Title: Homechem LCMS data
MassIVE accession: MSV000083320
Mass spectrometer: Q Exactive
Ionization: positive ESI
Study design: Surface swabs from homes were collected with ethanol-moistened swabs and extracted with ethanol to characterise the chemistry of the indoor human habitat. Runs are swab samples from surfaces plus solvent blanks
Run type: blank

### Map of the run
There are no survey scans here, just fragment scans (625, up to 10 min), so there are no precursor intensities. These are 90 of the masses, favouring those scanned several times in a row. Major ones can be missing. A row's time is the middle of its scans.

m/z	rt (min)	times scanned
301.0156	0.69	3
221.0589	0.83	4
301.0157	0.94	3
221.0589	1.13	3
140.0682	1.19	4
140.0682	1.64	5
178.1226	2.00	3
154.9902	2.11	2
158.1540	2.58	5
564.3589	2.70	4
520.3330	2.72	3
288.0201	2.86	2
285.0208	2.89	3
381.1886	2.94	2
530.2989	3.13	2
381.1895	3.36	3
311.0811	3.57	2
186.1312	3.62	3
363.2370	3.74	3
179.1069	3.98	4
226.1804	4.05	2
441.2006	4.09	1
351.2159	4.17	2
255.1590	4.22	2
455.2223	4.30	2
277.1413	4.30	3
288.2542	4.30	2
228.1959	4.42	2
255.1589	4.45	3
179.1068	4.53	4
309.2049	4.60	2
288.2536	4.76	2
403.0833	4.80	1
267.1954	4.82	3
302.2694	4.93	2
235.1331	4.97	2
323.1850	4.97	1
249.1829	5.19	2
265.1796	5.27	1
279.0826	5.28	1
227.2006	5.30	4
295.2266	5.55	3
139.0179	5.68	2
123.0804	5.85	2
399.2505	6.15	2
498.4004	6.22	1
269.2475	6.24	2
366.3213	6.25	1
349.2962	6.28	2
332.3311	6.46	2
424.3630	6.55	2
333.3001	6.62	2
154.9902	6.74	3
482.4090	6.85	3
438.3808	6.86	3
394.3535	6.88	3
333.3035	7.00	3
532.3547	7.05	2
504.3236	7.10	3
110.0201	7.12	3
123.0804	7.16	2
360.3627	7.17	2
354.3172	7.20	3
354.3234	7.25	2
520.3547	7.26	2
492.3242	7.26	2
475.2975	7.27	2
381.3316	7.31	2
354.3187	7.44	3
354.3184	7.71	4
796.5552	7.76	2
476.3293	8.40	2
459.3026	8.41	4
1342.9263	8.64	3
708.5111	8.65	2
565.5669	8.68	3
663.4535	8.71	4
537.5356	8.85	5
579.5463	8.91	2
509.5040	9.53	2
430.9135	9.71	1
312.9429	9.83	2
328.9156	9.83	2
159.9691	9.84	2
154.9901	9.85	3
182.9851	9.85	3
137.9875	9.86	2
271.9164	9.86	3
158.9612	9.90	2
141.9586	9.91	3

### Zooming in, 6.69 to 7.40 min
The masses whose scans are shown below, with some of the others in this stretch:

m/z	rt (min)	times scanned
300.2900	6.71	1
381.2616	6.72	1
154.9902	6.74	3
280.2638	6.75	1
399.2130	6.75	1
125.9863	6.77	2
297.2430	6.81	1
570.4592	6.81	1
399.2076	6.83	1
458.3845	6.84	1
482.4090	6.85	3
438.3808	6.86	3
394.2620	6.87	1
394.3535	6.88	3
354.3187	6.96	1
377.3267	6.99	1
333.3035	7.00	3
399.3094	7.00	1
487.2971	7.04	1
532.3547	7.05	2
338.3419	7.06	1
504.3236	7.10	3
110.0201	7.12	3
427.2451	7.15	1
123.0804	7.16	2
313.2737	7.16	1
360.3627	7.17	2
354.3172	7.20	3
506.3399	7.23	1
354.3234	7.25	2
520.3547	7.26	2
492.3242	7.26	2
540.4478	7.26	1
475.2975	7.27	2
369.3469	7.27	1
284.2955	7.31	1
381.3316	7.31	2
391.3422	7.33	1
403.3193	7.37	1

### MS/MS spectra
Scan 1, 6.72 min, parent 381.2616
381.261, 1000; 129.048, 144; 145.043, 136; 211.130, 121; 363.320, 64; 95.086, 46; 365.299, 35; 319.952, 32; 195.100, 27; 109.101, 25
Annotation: Low-mass fragments fit 109.101 C8H13+, 95.086 C7H11+. No formula scored well. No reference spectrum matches.

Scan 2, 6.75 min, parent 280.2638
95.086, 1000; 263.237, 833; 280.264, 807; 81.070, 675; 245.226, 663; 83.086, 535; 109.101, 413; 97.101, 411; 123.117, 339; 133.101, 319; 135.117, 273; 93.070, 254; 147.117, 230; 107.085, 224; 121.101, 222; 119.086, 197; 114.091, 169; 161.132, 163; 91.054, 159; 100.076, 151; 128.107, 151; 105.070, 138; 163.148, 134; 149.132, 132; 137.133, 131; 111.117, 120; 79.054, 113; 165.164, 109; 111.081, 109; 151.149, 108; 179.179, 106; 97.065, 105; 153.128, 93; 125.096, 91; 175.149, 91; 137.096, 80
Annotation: The ion is C18H34NO+. Estimated probability 0.99. Likely class: Fatty Acyls.
Peak formulas, by exact mass: m/z 79.054 C6H7+; m/z 81.070 C6H9+; m/z 83.086 C6H11+; m/z 91.054 C7H7+; m/z 93.070 C7H9+; m/z 95.086 C7H11+; m/z 97.065 C6H9O+; m/z 97.101 C7H13+; m/z 100.076 C5H10NO+; m/z 105.070 C8H9+; m/z 107.085 C8H11+; m/z 109.101 C8H13+; m/z 111.081 C7H11O+; m/z 111.117 C8H15+; m/z 114.091 C6H12NO+; m/z 119.086 C9H11+; m/z 121.101 C9H13+; m/z 123.117 C9H15+; m/z 125.096 C8H13O+; m/z 128.107 C7H14NO+; m/z 133.101 C10H13+; m/z 135.117 C10H15+; m/z 137.096 C9H13O+; m/z 137.133 C10H17+; m/z 147.117 C11H15+; m/z 149.132 C11H17+; m/z 151.149 C11H19+; m/z 153.128 C10H17O+; m/z 163.148 C12H19+; m/z 165.164 C12H21+; m/z 179.179 C13H23+; m/z 245.226 C18H29+ (loss of H2O + NH3); m/z 263.237 C18H31O+ (loss of NH3); m/z 280.264 precursor

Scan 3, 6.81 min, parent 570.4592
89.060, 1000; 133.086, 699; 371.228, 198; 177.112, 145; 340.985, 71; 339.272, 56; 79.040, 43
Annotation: Ion C29H64NO9+, likely [M+NH4]+ of C29H60O9; structure open. Estimated probability 0.95. Likely class: Organooxygen compounds.
Candidates for C29H60O9 [M+NH4]+, with the chance of each: CCCCCCCCCCCC(C)OCCOCCOCCOCCOCCOCCOCCOCCO, p=0.26; CCCCCCCCCCCCCOCCOCCOCCOCCOCCOCCOCCOCCO, p=0.14; CCCCCCCCCCC(CC)OCCOCCOCCOCCOCCOCCOCCOCCO (in silico), p=0.04; CCCCCCC(CCCCCC)OCCOCCOCCOCCOCCOCCOCCOCCO (in silico), p=0.03; something else, p=0.53
Peak formulas, by exact mass: m/z 89.060 C4H9O2+; m/z 133.086 C6H13O3+; m/z 177.112 C8H17O4+; m/z 371.228 C16H35O9+

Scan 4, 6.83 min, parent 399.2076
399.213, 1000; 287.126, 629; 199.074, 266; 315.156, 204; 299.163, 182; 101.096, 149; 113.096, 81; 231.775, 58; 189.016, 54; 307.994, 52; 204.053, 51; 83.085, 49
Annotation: Low-mass fragments fit 113.096 C7H13O+, 101.096 C6H13O+, 83.085 C6H11+. No formula scored well. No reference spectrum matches.

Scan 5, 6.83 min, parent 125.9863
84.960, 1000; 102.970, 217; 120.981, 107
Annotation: Reads as calcium adduct ion (CaC3H4NO2+). Estimated probability 0.65.

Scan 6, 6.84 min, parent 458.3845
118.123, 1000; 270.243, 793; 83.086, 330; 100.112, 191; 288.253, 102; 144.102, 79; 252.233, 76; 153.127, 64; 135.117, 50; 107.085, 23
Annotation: The ion is C26H52NO5+. Estimated probability 1.00. Likely class: Fatty Acyls.
Peak formulas, by exact mass: m/z 83.086 C6H11+; m/z 100.112 C6H14N+; m/z 118.123 C6H16NO+; m/z 135.117 C10H15+; m/z 144.102 C7H14NO2+; m/z 153.127 C10H17O+; m/z 252.233 C16H30NO+; m/z 270.243 C16H32NO2+; m/z 288.253 C16H34NO3+

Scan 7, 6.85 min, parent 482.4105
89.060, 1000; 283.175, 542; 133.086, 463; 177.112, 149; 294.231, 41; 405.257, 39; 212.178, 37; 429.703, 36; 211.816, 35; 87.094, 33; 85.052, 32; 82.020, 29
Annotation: Low-mass fragments fit 133.086 C6H13O3+, 89.060 C4H9O2+. Possible markers: 133.086 (polyethylene glycol unit), 89.060 (polyethylene glycol unit). No formula scored well. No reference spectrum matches.

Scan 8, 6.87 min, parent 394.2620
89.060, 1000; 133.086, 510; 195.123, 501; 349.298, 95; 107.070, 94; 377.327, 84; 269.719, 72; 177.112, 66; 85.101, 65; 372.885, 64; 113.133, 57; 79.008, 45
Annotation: Candidate ion formulas, none certain: C19H40NO5S+ 0.75. If right, neutral C19H39NO5S, [M+H]+. Under C19H40NO5S+: fragment formulas: 195.123 C8H19O5+, 113.133 C8H17+, 107.070 C4H11O3+, 85.101 C6H13+. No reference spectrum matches.

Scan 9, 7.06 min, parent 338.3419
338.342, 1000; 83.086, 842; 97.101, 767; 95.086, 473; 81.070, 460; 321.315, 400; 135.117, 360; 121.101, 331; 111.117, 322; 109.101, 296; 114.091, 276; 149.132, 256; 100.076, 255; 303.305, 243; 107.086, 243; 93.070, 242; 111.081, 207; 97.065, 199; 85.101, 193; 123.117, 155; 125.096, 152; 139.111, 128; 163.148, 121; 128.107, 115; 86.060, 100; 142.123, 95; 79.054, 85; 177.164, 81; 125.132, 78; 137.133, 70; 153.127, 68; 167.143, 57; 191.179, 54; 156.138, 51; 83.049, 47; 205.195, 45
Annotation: Ion C22H44NO+, likely [M+H]+ of C22H43NO; structure open. Estimated probability 0.98. Likely class: Fatty Acyls.
Peak formulas, by exact mass: m/z 79.054 C6H7+; m/z 81.070 C6H9+; m/z 83.049 C5H7O+; m/z 83.086 C6H11+; m/z 85.101 C6H13+; m/z 86.060 C4H8NO+; m/z 93.070 C7H9+; m/z 95.086 C7H11+; m/z 97.065 C6H9O+; m/z 97.101 C7H13+; m/z 100.076 C5H10NO+; m/z 107.086 C8H11+; m/z 109.101 C8H13+; m/z 111.081 C7H11O+; m/z 111.117 C8H15+; m/z 114.091 C6H12NO+; m/z 121.101 C9H13+; m/z 123.117 C9H15+; m/z 125.096 C8H13O+; m/z 125.132 C9H17+; m/z 128.107 C7H14NO+; m/z 135.117 C10H15+; m/z 137.133 C10H17+; m/z 139.111 C9H15O+; m/z 142.123 C8H16NO+; m/z 149.132 C11H17+; m/z 153.127 C10H17O+; m/z 156.138 C9H18NO+; m/z 163.148 C12H19+; m/z 167.143 C11H19O+; m/z 177.164 C13H21+; m/z 303.305 C22H39+ (loss of H2O + NH3); m/z 321.315 C22H41O+ (loss of NH3); m/z 338.342 precursor

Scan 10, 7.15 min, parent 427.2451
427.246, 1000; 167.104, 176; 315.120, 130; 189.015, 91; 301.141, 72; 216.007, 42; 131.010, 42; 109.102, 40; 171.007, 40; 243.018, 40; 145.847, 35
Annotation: Ion C24H36NaO5+, likely [M+Na]+ of C24H36O5; structure open. Estimated probability 0.96.
Candidates for C24H36O5 [M+Na]+, with the chance of each: CCCCC(CC)COC(=O)c1ccccc1C(=O)OCC(CC)CCC(C)=O (in silico), p=0.08; 2-O-octanoyl 1-O-octyl benzene-1,2-dicarboxylate, CCCCCCCCOC(=O)c1ccccc1C(=O)OC(=O)CCCCCCC, p=0.05; something else, p=0.87
Peak formulas, by exact mass: m/z 109.102 C8H13+; m/z 131.010 C6H4NaO2+; m/z 167.104 C8H16NaO2+; m/z 189.015 C8H6NaO4+; m/z 301.141 C16H22NaO4+; m/z 315.120 C16H20NaO5+; m/z 427.246 precursor

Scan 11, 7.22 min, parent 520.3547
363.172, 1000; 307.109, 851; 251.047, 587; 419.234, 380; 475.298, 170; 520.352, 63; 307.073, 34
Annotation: [M+NH4]+ of C30H47O4P; best candidate, uncertain: bis(2,4-ditert-butylphenyl) ethyl phosphate, CCOP(=O)(Oc1ccc(C(C)(C)C)cc1C(C)(C)C)Oc1ccc(C(C)(C)C)cc1C(C)(C)C. Estimated probability 0.65.
Candidates for C30H47O4P [M+NH4]+, with the chance of each: bis(2,4-ditert-butylphenyl) ethyl phosphate, CCOP(=O)(Oc1ccc(C(C)(C)C)cc1C(C)(C)C)Oc1ccc(C(C)(C)C)cc1C(C)(C)C, p=0.65; something else, p=0.35
Peak formulas, by exact mass: m/z 251.047 C12H12O4P+; m/z 307.109 C16H20O4P+; m/z 363.172 C20H28O4P+; m/z 419.234 C24H36O4P+; m/z 475.298 C28H44O4P+ (loss of C2H7N); m/z 520.352 precursor

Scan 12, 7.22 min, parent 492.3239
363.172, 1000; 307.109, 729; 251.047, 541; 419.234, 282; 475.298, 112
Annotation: [M+NH4]+ of C28H43O4P; best candidate, uncertain: bis(2,4-ditert-butylphenyl) hydrogen phosphate, CC(C)(C)c1ccc(OP(=O)(O)Oc2ccc(C(C)(C)C)cc2C(C)(C)C)c(C(C)(C)C)c1. Estimated probability 0.64. Likely class: Organic phosphoric acids and derivatives.
Candidates for C28H43O4P [M+NH4]+, with the chance of each: bis(2,4-ditert-butylphenyl) hydrogen phosphate, CC(C)(C)c1ccc(OP(=O)(O)Oc2ccc(C(C)(C)C)cc2C(C)(C)C)c(C(C)(C)C)c1, p=0.64; bis(2,6-ditert-butylphenyl) hydrogen phosphate, CC(C)(C)c1cccc(C(C)(C)C)c1OP(=O)(O)Oc1c(C(C)(C)C)cccc1C(C)(C)C, p=0.04; bis(3,5-ditert-butylphenyl) hydrogen phosphate, CC(C)(C)c1cc(OP(=O)(O)Oc2cc(C(C)(C)C)cc(C(C)(C)C)c2)cc(C(C)(C)C)c1, p=0.03; something else, p=0.29
Peak formulas, by exact mass: m/z 251.047 C12H12O4P+; m/z 307.109 C16H20O4P+; m/z 363.172 C20H28O4P+; m/z 419.234 C24H36O4P+ (loss of C4H11N); m/z 475.298 C28H44O4P+ (loss of NH3)

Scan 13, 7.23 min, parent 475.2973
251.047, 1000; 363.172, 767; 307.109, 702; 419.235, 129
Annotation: Comes out with scan 12, and together they fit one molecule, C28H43O4P, as [M+NH4]+ there and [M+H]+ here. [M+H]+ of C28H43O4P; best candidate, uncertain: bis(2,4-ditert-butylphenyl) hydrogen phosphate, CC(C)(C)c1ccc(OP(=O)(O)Oc2ccc(C(C)(C)C)cc2C(C)(C)C)c(C(C)(C)C)c1. Estimated probability 0.59. Likely class: Organic phosphoric acids and derivatives.
Candidates for C28H43O4P [M+H]+, with the chance of each: bis(2,4-ditert-butylphenyl) hydrogen phosphate, CC(C)(C)c1ccc(OP(=O)(O)Oc2ccc(C(C)(C)C)cc2C(C)(C)C)c(C(C)(C)C)c1, p=0.59; something else, p=0.41
Peak formulas, by exact mass: m/z 251.047 C12H12O4P+; m/z 307.109 C16H20O4P+; m/z 363.172 C20H28O4P+; m/z 419.235 C24H36O4P+ (loss of C4H8)

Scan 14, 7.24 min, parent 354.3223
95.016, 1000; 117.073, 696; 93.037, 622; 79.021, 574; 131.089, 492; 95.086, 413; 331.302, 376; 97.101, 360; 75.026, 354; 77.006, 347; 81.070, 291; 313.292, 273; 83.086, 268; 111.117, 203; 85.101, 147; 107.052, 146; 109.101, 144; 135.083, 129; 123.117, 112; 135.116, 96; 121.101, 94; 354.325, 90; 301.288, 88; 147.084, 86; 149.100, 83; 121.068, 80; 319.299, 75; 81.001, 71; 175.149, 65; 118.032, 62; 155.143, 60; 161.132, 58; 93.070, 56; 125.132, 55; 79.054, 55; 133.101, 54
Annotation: Low-mass fragments fit 135.116 C10H15+, 133.101 C10H13+, 123.117 C9H15+, 121.101 C9H13+, 111.117 C8H15+, 109.101 C8H13+, 97.101 C7H13+, 95.086 C7H11+, 93.070 C7H9+, 85.101 C6H13+, 83.086 C6H11+, 81.070 C6H9+, 79.054 C6H7+. No formula scored well. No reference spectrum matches.

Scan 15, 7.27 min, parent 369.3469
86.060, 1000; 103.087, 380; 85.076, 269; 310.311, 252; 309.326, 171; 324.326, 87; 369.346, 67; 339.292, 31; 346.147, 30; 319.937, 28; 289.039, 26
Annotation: Ion C22H45N2O2+, likely [M+H]+ of C22H44N2O2; structure open. Estimated probability 0.98.
Candidates for C22H44N2O2 [M+H]+, with the chance of each: CCCCCCCCCCCCCCCCCC(=O)NCCNC(C)=O (in silico), p=0.17; something else, p=0.83
Peak formulas, by exact mass: m/z 85.076 C4H9N2+; m/z 86.060 C4H8NO+; m/z 103.087 C4H11N2O+; m/z 309.326 C20H41N2+ (loss of C2H4O2); m/z 310.311 C20H40NO+ (loss of C2H5NO); m/z 324.326 C21H42NO+ (loss of CH3NO); m/z 369.346 precursor

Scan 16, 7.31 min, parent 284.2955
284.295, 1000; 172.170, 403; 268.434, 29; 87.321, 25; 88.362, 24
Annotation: The ion is C18H38NO+. May be an in-source fragment. Estimated probability 0.93.
Peak formulas, by exact mass: m/z 172.170 C10H22NO+; m/z 284.295 precursor

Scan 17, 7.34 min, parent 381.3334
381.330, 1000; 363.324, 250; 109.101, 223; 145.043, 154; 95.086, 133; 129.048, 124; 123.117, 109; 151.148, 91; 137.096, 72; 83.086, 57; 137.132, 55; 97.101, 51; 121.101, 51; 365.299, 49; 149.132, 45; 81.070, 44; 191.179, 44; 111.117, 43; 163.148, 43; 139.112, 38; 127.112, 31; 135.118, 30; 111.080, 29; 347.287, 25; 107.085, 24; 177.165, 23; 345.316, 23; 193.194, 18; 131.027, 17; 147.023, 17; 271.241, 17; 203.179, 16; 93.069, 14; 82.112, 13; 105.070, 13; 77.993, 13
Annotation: Losses from the precursor: H2O to 363.324. Low-mass fragments fit 163.148 C12H19+, 151.148 C11H19+, 149.132 C11H17+, 139.112 C9H15O+, 137.132 C10H17+, 137.096 C9H13O+, 127.112 C8H15O+, 123.117 C9H15+, 121.101 C9H13+, 111.117 C8H15+, 111.080 C7H11O+, 109.101 C8H13+, 107.085 C8H11+, 105.070 C8H9+, 97.101 C7H13+, 95.086 C7H11+, 93.069 C7H9+, 83.086 C6H11+, 81.070 C6H9+. No formula scored well. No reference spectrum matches.

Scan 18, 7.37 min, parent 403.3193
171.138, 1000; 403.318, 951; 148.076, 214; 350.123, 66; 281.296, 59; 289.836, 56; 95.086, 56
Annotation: Low-mass fragments fit 171.138 C10H19O2+. Candidate ion formulas, none certain: C26H43O3+ 0.10. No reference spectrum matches.

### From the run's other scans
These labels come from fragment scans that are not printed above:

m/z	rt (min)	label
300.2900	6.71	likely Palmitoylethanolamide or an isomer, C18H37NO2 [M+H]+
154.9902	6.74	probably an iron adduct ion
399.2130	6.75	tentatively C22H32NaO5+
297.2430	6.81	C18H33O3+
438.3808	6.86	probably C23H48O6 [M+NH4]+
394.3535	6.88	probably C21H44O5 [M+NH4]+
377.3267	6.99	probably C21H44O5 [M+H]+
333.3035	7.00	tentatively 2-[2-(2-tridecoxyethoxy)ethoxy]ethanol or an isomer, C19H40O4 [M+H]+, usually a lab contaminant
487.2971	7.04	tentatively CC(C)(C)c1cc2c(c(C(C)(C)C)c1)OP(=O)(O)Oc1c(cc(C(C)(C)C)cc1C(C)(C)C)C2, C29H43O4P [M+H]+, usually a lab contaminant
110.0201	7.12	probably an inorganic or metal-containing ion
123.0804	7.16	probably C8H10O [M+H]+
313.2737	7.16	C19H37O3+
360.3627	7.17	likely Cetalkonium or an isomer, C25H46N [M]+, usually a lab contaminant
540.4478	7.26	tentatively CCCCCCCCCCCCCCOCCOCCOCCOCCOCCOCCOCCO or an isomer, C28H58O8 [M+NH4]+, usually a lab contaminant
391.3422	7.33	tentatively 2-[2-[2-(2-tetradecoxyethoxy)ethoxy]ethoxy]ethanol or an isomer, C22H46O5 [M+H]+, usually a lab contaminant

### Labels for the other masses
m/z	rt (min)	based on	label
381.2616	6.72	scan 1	unassigned
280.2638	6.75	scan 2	C18H34NO+
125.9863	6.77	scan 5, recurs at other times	probably a calcium adduct ion (perhaps background, or a peak's tail)
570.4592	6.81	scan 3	probably C29H60O9 [M+NH4]+
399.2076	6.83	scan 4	unassigned
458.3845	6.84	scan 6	C26H52NO5+
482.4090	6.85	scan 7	unassigned
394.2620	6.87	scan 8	unassigned
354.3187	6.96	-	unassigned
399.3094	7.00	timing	probably [M+Na]+ of the molecule that gives 377.3267 (C21H44O5)
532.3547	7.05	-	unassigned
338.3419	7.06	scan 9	probably C22H43NO [M+H]+
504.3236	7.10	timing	probably [M+NH4]+ of the molecule that gives 487.2971 (C29H43O4P), usually a lab contaminant
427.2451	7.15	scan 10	probably C24H36O5 [M+Na]+
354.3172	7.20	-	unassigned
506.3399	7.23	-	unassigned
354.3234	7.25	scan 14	unassigned
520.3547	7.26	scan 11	tentatively bis(2,4-ditert-butylphenyl) ethyl phosphate, C30H47O4P [M+NH4]+, usually a lab contaminant
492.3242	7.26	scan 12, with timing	probably [M+NH4]+ of the molecule that gives 475.2975 (C28H43O4P), usually a lab contaminant
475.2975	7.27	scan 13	tentatively bis(2,4-ditert-butylphenyl) hydrogen phosphate, C28H43O4P [M+H]+, usually a lab contaminant
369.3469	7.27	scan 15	probably C22H44N2O2 [M+H]+
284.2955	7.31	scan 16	probably C18H38NO+
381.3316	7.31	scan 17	unassigned
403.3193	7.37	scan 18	unassigned

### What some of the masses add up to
- At 6.99 min, 2 masses probably come from one molecule, C21H44O5: 377.3267 [M+H]+ and 399.3094 [M+Na]+.
- At 7.04 min, 2 masses probably come from one molecule, tentatively CC(C)(C)c1cc2c(c(C(C)(C)C)c1)OP(=O)(O)Oc1c(cc(C(C)(C)C)cc1C(C)(C)C)C2 (C29H43O4P), usually a lab contaminant: 487.2971 [M+H]+ and 504.3236 [M+NH4]+.
- At 7.27 min, 2 masses probably come from one molecule, tentatively bis(2,4-ditert-butylphenyl) hydrogen phosphate (C28H43O4P), usually a lab contaminant: 475.2975 [M+H]+ and 492.3242 [M+NH4]+.